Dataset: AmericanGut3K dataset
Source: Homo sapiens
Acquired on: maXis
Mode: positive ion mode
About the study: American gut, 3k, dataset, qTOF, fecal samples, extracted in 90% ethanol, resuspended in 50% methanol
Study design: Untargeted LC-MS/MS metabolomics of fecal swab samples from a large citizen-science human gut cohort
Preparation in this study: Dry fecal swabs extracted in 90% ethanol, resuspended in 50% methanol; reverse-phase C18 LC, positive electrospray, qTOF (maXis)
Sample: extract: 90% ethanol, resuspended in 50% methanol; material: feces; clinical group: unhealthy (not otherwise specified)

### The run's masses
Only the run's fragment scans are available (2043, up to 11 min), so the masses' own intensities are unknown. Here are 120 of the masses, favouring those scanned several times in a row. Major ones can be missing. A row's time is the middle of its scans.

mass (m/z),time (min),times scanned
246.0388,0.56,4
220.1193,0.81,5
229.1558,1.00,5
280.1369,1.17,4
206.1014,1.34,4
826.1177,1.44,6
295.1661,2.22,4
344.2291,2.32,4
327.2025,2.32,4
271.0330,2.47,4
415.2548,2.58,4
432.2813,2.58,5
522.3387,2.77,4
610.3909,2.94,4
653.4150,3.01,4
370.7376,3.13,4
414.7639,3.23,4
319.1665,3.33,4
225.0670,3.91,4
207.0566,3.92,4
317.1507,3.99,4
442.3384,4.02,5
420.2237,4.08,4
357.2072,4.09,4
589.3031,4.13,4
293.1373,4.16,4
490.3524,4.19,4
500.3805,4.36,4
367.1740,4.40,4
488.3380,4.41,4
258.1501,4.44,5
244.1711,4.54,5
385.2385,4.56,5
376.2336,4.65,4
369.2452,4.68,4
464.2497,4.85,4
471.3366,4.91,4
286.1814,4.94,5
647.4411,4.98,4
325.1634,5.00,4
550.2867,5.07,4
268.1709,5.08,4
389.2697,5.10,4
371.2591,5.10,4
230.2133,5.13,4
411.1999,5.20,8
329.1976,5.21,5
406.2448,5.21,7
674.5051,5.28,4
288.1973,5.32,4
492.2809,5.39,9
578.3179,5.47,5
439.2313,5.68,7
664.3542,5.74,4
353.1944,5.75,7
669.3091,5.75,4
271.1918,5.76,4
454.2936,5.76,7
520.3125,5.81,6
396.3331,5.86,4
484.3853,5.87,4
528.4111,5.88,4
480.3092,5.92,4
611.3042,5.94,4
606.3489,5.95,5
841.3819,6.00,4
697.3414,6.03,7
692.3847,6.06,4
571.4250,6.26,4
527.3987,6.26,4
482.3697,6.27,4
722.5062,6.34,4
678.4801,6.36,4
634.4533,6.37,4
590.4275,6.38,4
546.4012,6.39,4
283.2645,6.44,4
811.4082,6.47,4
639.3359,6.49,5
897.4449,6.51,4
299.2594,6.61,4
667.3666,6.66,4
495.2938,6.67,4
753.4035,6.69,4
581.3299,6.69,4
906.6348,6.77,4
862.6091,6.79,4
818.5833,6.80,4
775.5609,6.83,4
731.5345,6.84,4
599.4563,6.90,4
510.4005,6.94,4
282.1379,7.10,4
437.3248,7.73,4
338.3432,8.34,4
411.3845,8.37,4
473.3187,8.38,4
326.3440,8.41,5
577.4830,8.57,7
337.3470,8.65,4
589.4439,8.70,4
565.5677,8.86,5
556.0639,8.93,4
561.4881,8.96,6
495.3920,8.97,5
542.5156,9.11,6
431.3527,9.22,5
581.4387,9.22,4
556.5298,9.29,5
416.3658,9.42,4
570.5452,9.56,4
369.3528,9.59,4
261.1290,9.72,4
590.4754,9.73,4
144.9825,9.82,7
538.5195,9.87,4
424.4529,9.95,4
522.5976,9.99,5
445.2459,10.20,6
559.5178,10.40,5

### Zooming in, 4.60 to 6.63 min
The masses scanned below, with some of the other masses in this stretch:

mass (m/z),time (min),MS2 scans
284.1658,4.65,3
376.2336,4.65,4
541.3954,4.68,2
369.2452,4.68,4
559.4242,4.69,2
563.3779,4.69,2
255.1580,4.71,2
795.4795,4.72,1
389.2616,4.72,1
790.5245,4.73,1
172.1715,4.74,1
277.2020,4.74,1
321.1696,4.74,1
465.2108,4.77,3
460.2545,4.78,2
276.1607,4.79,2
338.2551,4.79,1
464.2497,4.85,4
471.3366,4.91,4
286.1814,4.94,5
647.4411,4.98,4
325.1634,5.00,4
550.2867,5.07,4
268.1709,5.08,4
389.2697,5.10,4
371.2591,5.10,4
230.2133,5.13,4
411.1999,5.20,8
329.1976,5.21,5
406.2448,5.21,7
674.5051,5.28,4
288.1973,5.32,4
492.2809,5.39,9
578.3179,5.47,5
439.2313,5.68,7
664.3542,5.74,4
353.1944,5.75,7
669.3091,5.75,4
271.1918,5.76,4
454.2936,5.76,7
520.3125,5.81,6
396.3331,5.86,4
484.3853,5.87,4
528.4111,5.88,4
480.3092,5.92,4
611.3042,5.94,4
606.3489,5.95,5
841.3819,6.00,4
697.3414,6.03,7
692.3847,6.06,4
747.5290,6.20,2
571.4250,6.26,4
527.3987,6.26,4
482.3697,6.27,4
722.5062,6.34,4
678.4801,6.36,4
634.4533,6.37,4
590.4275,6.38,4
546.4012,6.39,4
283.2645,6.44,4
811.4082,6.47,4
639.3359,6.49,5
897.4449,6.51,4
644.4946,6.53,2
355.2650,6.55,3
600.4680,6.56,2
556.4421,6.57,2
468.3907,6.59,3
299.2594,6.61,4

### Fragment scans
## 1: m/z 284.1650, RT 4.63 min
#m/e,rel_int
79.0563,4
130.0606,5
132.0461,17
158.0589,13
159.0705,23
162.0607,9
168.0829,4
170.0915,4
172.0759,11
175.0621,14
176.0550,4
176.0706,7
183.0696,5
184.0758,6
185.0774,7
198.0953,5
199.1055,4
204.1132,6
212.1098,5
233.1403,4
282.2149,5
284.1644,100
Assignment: Likely formula C18H21NO2 ([M+H]+, ion C18H22NO2+).

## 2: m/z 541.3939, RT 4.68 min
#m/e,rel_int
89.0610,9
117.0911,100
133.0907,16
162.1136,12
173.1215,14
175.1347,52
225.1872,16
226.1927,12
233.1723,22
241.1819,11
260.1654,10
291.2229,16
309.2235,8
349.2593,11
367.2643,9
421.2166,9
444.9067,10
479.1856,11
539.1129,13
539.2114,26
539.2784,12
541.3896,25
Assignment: Likely PPG (9), CC(O)COC(C)COC(C)COC(C)COC(C)COC(C)COC(C)COC(C)COC(C)CO (C27H56O10, [M+H]+). Likely class: Organooxygen compounds.
Annotated peaks: 349.2593 C18H37O6+ | 241.1819 C14H25O3+ | 225.1872 C14H25O2+ | 175.1347 C9H19O3+ | 117.0911 C6H13O2+ | 89.0610 C4H9O2+
Candidates for C27H56O10 [M+H]+, with the chance of each: PPG (9), CC(O)COC(C)COC(C)COC(C)COC(C)COC(C)COC(C)COC(C)COC(C)CO: 0.83 | not listed: 0.17

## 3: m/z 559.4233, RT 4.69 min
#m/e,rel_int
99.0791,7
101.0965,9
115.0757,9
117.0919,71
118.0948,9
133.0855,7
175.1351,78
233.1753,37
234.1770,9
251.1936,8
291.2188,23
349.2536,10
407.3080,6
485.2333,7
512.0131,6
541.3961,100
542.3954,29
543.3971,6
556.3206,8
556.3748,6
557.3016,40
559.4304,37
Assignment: Neutral losses: NH3 to 542.3954. No formula scored well. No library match.

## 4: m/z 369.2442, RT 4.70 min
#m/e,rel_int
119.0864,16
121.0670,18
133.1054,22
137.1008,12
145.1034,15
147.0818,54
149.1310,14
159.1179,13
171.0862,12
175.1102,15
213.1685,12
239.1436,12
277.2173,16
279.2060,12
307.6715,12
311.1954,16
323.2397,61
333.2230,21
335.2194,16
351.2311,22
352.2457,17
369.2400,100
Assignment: Neutral losses: 2 H2O to 333.2230, CH2O2 to 323.2397. Small ions: 159.1179 C12H15+, 145.1034 C11H13+, 119.0864 C9H11+. No formula scored well. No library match.

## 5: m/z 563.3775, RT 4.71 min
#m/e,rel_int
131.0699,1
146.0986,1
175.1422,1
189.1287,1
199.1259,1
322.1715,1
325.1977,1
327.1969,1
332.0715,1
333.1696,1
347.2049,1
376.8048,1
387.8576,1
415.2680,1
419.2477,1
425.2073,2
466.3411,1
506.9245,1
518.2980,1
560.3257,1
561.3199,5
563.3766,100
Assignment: Elutes with scan 2, and the two masses fit one molecule, C27H56O10, as [M+H]+ there and [M+Na]+ here. That would make the ion C27H56NaO10+.

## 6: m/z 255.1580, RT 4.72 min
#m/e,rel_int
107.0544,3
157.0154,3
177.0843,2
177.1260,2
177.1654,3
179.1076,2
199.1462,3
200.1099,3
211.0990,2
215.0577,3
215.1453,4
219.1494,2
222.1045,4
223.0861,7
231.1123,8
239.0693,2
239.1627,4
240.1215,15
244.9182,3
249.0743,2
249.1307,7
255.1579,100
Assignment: Ion formula probably C12H24NaO4+. This scan alone may not settle the call.

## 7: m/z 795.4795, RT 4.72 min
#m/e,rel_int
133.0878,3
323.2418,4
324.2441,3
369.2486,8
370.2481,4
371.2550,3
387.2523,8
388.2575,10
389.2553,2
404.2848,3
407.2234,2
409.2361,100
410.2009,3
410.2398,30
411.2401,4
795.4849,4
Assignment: Ion formula probably C48H68NaO8+. Likely class: Steroids and steroid derivatives.
Annotated peaks: 795.4849 precursor | 409.2361 C24H34NaO4+ | 387.2523 C22H36NaO4+ | 369.2486 C17H37O8+

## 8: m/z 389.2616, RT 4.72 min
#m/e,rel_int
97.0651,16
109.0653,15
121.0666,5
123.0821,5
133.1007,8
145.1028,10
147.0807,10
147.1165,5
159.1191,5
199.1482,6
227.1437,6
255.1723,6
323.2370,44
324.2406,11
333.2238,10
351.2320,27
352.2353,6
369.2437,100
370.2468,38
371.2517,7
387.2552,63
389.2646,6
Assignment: Small ions: 145.1028 C11H13+, 123.0821 C8H11O+, 121.0666 C8H9O+. No formula scored well. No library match.

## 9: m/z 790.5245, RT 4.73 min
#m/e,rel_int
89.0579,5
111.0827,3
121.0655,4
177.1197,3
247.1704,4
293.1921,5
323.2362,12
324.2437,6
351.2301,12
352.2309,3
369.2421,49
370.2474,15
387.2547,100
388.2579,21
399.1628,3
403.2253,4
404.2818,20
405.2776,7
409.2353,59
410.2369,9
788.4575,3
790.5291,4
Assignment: Ion formula probably C48H72NO8+. Another ion of the same compound would help confirm this.
Annotated peaks: 790.5291 precursor | 404.2818 C24H38NO4+ | 387.2547 C24H35O4+ | 369.2421 C24H33O3+ | 293.1921 C21H25O+ | 121.0655 C8H9O+

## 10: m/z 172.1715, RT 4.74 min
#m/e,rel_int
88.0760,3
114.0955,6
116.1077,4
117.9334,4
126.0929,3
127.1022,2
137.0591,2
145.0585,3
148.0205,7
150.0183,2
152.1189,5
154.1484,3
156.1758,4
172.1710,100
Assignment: Ion formula C10H22NO+; adduct and structure open. This scan alone may not settle the call.

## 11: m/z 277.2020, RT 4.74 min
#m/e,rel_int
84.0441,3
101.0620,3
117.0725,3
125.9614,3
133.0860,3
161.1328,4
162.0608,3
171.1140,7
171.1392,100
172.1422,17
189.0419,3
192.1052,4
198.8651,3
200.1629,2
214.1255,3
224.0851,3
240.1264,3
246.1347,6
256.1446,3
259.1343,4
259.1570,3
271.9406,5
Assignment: Ion formula probably C14H29O5+. This scan alone may not settle the call.
Annotated peaks: 171.1392 C10H19O2+ | 161.1328 C12H17+

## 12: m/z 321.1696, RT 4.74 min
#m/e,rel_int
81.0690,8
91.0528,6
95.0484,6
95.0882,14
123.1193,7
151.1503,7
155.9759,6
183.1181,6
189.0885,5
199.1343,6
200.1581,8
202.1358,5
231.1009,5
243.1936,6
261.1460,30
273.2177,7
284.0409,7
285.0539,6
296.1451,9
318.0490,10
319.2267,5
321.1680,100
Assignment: Ion formula probably C16H26NaO5+. This scan alone may not settle the call.

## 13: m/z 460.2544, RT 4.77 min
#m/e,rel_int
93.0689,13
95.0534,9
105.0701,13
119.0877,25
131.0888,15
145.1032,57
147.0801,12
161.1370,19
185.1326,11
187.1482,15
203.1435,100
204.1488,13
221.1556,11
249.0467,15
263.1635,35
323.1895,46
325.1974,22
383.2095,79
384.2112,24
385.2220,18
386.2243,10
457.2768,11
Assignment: Ion formula probably C22H38NO9+. This scan alone may not settle the call.
Annotated peaks: 385.2220 C20H33O7+ | 383.2095 C20H31O7+ | 221.1556 C14H21O2+ | 203.1435 C14H19O+ | 187.1482 C14H19+ | 185.1326 C14H17+ | 147.0801 C10H11O+ | 145.1032 C11H13+ | 105.0701 C8H9+

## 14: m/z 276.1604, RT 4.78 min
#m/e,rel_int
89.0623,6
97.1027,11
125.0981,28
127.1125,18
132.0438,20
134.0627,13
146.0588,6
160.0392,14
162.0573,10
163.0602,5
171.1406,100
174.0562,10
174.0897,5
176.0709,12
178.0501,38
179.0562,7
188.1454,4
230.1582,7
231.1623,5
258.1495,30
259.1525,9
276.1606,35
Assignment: Likely formula C16H21NO3 ([M+H]+, ion C16H22NO3+).
Annotated peaks: 276.1606 precursor | 258.1495 C16H20NO2+ | 188.1454 C13H18N+ | 178.0501 C9H8NO3+ | 176.0709 C10H10NO2+ | 174.0562 C10H8NO2+ | 162.0573 C9H8NO2+ | 160.0392 C9H6NO2+ | 127.1125 C8H15O+ | 125.0981 C8H13O+ | 97.1027 C7H13+
Candidates for C16H21NO3 [M+H]+, with the chance of each: 3-Heptyl-3-hydroxy-2,4(1H,3H)-quinoline-dione, CCCCCCCC1(O)C(=O)c2ccccc2N=C1O: 0.27 | not listed: 0.73

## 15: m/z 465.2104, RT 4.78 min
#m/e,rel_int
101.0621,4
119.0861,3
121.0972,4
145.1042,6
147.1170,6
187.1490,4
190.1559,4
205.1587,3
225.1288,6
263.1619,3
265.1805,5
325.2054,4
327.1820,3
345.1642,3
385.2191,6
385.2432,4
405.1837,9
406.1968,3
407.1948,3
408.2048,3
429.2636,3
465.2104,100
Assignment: Ion formula probably C22H34NaO9+. This scan alone may not settle the call.

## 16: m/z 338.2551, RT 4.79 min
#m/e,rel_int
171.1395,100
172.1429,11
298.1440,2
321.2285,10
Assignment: Likely 2-[2-[2-(2-hydroxyethoxy)ethoxy]ethoxy]ethyl octanoate, CCCCCCCC(=O)OCCOCCOCCOCCO (C16H32O6, [M+NH4]+). Likely class: Fatty Acyls.
Annotated peaks: 321.2285 C16H33O6+ | 171.1395 C10H19O2+
Candidates for C16H32O6 [M+NH4]+, with the chance of each: 2-[2-[2-(2-hydroxyethoxy)ethoxy]ethoxy]ethyl octanoate, CCCCCCCC(=O)OCCOCCOCCOCCO: 0.70 | CCCCC(CC)C(=O)OCCOCCOCCOCCO: 0.04 | not listed: 0.26

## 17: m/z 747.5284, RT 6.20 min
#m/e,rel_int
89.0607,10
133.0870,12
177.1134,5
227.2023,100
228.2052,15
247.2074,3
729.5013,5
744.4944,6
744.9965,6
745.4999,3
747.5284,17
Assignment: Ion formula probably C36H76NO14+. The selected precursor is its M+1 isotope peak.

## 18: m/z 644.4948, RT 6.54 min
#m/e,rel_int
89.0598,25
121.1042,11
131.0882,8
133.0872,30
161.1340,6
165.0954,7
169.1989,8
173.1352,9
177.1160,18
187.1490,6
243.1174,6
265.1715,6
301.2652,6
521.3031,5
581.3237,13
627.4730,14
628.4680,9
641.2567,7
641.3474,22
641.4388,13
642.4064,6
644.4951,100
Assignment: Ion formula probably C32H70NO11+.

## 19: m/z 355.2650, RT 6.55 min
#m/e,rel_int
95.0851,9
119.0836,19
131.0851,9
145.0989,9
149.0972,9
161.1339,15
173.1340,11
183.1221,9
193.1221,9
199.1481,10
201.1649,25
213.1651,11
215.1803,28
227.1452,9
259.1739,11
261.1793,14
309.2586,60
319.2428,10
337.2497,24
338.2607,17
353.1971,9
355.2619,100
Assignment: Neutral losses: 2 H2O to 319.2428, CH2O2 to 309.2586. Tentative formulas, best first: C24H35O2+ 0.82. Assuming C24H35O2+: assigned ions: 319.2428 C24H31+, 309.2586 C23H33+, 227.1452 C16H19O+, 215.1803 C16H23+, 213.1651 C16H21+, 201.1649 C15H21+, 199.1481 C15H19+, 193.1221 C12H17O2+, 173.1340 C13H17+, 161.1339 C12H17+, 149.0972 C10H13O+, 131.0851 C10H11+, 95.0851 C7H11+. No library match.

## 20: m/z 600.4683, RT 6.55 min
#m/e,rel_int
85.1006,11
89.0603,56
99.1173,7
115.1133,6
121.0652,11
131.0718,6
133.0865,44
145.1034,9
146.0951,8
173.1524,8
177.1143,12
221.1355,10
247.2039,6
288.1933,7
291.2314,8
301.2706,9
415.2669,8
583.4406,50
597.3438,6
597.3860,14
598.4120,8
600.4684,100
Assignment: [M+NH4]+ of C30H62O10; probably Polidocanol, CCCCCCCCCCCCOCCOCCOCCOCCOCCOCCOCCOCCOCCO or a near isomer.
Annotated peaks: 600.4684 precursor | 221.1355 C17H17+ | 177.1143 C8H17O4+ | 145.1034 C11H13+ | 131.0718 C6H11O3+ | 121.0652 C8H9O+ | 115.1133 C7H15O+ | 99.1173 C7H15+ | 89.0603 C4H9O2+ | 85.1006 C6H13+

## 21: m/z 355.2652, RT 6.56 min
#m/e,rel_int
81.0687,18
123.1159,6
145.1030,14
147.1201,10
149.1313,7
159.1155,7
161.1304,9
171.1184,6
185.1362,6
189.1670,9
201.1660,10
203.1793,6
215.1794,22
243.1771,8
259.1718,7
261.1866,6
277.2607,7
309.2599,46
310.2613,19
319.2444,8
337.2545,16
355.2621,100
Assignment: Neutral losses: H2O to 337.2545, 2 H2O to 319.2444, CH2O2 to 309.2599. Small ions: 171.1184 C13H15+, 145.1030 C11H13+. No formula scored well. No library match.

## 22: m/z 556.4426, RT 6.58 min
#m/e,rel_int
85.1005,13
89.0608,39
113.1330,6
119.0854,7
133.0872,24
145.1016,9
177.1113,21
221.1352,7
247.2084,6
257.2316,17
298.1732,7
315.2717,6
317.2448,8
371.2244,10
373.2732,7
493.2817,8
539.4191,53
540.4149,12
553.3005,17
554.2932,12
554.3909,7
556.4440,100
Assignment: Ion formula probably C28H62NO9+.
Annotated peaks: 556.4440 precursor | 540.4149 C27H58NO9+ | 539.4191 C28H59O9+ | 247.2084 C17H27O+ | 221.1352 C17H17+ | 145.1016 C11H13+ | 119.0854 C9H11+ | 113.1330 C8H17+ | 89.0608 C4H9O2+ | 85.1005 C6H13+

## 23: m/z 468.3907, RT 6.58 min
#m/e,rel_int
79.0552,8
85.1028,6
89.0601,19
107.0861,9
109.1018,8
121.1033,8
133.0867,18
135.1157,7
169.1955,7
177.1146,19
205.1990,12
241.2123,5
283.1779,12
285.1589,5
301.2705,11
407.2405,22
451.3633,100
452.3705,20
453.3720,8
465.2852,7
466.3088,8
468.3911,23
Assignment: Likely formula C24H50O7 ([M+NH4]+, ion C24H54NO7+). This scan alone may not settle the call.
Annotated peaks: 468.3911 precursor | 451.3633 C24H51O7+ | 283.1779 C12H27O7+ | 169.1955 C12H25+ | 121.1033 C9H13+ | 109.1018 C8H13+ | 107.0861 C8H11+ | 85.1028 C6H13+ | 79.0552 C6H7+
Candidates for C24H50O7 [M+NH4]+, with the chance of each: Hexaethylene glycol monododecyl ether, CCCCCCCCCCCCOCCOCCOCCOCCOCCOCCO: 0.27 | not listed: 0.73

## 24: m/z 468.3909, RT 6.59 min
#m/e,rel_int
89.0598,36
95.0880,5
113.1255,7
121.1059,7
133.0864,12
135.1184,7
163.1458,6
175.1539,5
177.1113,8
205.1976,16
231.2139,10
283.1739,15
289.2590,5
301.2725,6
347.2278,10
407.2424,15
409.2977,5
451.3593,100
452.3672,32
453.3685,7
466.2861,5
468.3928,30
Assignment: Ion formula probably C24H54NO7+. This scan alone may not settle the call.

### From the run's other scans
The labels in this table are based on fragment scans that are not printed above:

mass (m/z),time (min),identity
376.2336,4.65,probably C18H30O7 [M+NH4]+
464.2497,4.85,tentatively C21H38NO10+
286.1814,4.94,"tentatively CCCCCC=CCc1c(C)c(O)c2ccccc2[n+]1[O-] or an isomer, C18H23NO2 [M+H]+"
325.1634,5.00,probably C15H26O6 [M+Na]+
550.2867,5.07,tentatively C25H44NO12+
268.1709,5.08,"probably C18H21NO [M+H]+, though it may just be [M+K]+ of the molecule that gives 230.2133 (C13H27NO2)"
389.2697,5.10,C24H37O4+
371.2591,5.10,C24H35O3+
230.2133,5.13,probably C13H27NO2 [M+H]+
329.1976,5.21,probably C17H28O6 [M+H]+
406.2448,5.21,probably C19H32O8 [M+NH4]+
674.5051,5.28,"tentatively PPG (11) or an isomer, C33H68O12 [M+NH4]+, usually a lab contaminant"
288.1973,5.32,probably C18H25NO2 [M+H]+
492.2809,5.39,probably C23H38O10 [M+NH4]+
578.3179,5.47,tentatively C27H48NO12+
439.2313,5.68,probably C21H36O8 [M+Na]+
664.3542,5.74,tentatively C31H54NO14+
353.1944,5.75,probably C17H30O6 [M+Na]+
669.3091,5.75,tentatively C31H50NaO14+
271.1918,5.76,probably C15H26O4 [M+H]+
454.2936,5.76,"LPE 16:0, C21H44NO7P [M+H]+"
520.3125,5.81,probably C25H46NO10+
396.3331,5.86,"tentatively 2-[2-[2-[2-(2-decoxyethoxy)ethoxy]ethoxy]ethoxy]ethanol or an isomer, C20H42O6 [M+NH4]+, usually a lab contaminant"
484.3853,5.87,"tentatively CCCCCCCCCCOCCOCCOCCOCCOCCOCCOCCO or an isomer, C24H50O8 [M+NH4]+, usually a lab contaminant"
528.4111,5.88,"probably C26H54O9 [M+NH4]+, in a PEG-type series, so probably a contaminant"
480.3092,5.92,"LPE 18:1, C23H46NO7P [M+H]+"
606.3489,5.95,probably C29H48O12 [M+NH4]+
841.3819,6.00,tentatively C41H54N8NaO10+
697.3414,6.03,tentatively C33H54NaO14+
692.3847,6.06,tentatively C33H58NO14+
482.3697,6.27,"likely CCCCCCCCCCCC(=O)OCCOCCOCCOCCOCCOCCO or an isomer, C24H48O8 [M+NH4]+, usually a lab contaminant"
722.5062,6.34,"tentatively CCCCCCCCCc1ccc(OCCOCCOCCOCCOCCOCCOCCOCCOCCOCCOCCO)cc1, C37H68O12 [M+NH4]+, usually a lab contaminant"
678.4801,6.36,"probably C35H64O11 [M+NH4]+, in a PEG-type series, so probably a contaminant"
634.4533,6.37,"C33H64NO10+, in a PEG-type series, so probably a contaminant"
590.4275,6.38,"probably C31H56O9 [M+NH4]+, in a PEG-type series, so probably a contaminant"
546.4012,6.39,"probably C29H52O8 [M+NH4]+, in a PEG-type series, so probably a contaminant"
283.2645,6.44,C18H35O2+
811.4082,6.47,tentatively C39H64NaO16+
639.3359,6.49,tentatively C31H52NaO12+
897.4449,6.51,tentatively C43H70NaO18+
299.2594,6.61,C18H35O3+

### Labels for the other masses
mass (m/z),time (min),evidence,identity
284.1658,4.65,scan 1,probably C18H21NO2 [M+H]+
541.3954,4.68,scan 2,"likely PPG (9), C27H56O10 [M+H]+, usually a lab contaminant"
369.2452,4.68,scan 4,unlabelled
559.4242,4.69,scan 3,unlabelled
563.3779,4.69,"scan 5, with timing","probably [M+Na]+ of the molecule that gives 541.3954 (likely PPG (9)), usually a lab contaminant"
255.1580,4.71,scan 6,tentatively C12H24NaO4+
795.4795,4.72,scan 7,tentatively C48H68NaO8+
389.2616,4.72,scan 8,unlabelled
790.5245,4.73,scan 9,tentatively C48H72NO8+
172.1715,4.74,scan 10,probably C10H22NO+
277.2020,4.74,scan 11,tentatively C14H29O5+
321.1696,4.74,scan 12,tentatively C16H26NaO5+
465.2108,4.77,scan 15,tentatively C22H34NaO9+
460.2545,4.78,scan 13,tentatively C22H38NO9+
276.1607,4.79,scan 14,probably C16H21NO3 [M+H]+
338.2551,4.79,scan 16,"likely 2-[2-[2-(2-hydroxyethoxy)ethoxy]ethoxy]ethyl octanoate, C16H32O6 [M+NH4]+, usually a lab contaminant"
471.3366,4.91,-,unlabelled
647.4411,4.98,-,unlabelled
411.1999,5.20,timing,probably [M+Na]+ of the molecule that gives 406.2448 (C19H32O8)
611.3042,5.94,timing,probably [M+Na]+ of the molecule that gives 606.3489 (C29H48O12)
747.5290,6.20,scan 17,"perhaps an isotope peak of C36H76NO14+, in a PEG-type series, so probably a contaminant"
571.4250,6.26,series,"probably a PEG-type polymer or detergent, one of a series 44.026 Da apart in neutral mass"
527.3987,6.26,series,"probably a PEG-type polymer or detergent, one of a series 44.026 Da apart in neutral mass"
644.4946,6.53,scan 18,"tentatively C32H70NO11+, in a PEG-type series, so probably a contaminant"
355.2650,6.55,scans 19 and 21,unlabelled
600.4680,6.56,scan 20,"likely Polidocanol or an isomer, C30H62O10 [M+NH4]+, usually a lab contaminant"
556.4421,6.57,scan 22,"tentatively C28H62NO9+, in a PEG-type series, so probably a contaminant"
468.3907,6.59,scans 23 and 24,"probably C24H50O7 [M+NH4]+, in a PEG-type series, so probably a contaminant"

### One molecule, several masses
- At 4.68 min, 2 masses probably come from one molecule, likely PPG (9) (C27H56O10), usually a lab contaminant: 541.3954 [M+H]+ and 563.3779 [M+Na]+.
- At 5.21 min, 2 masses probably come from one molecule, C19H32O8: 406.2448 [M+NH4]+ and 411.1999 [M+Na]+.
- At 5.95 min, 2 masses probably come from one molecule, C29H48O12: 606.3489 [M+NH4]+ and 611.3042 [M+Na]+.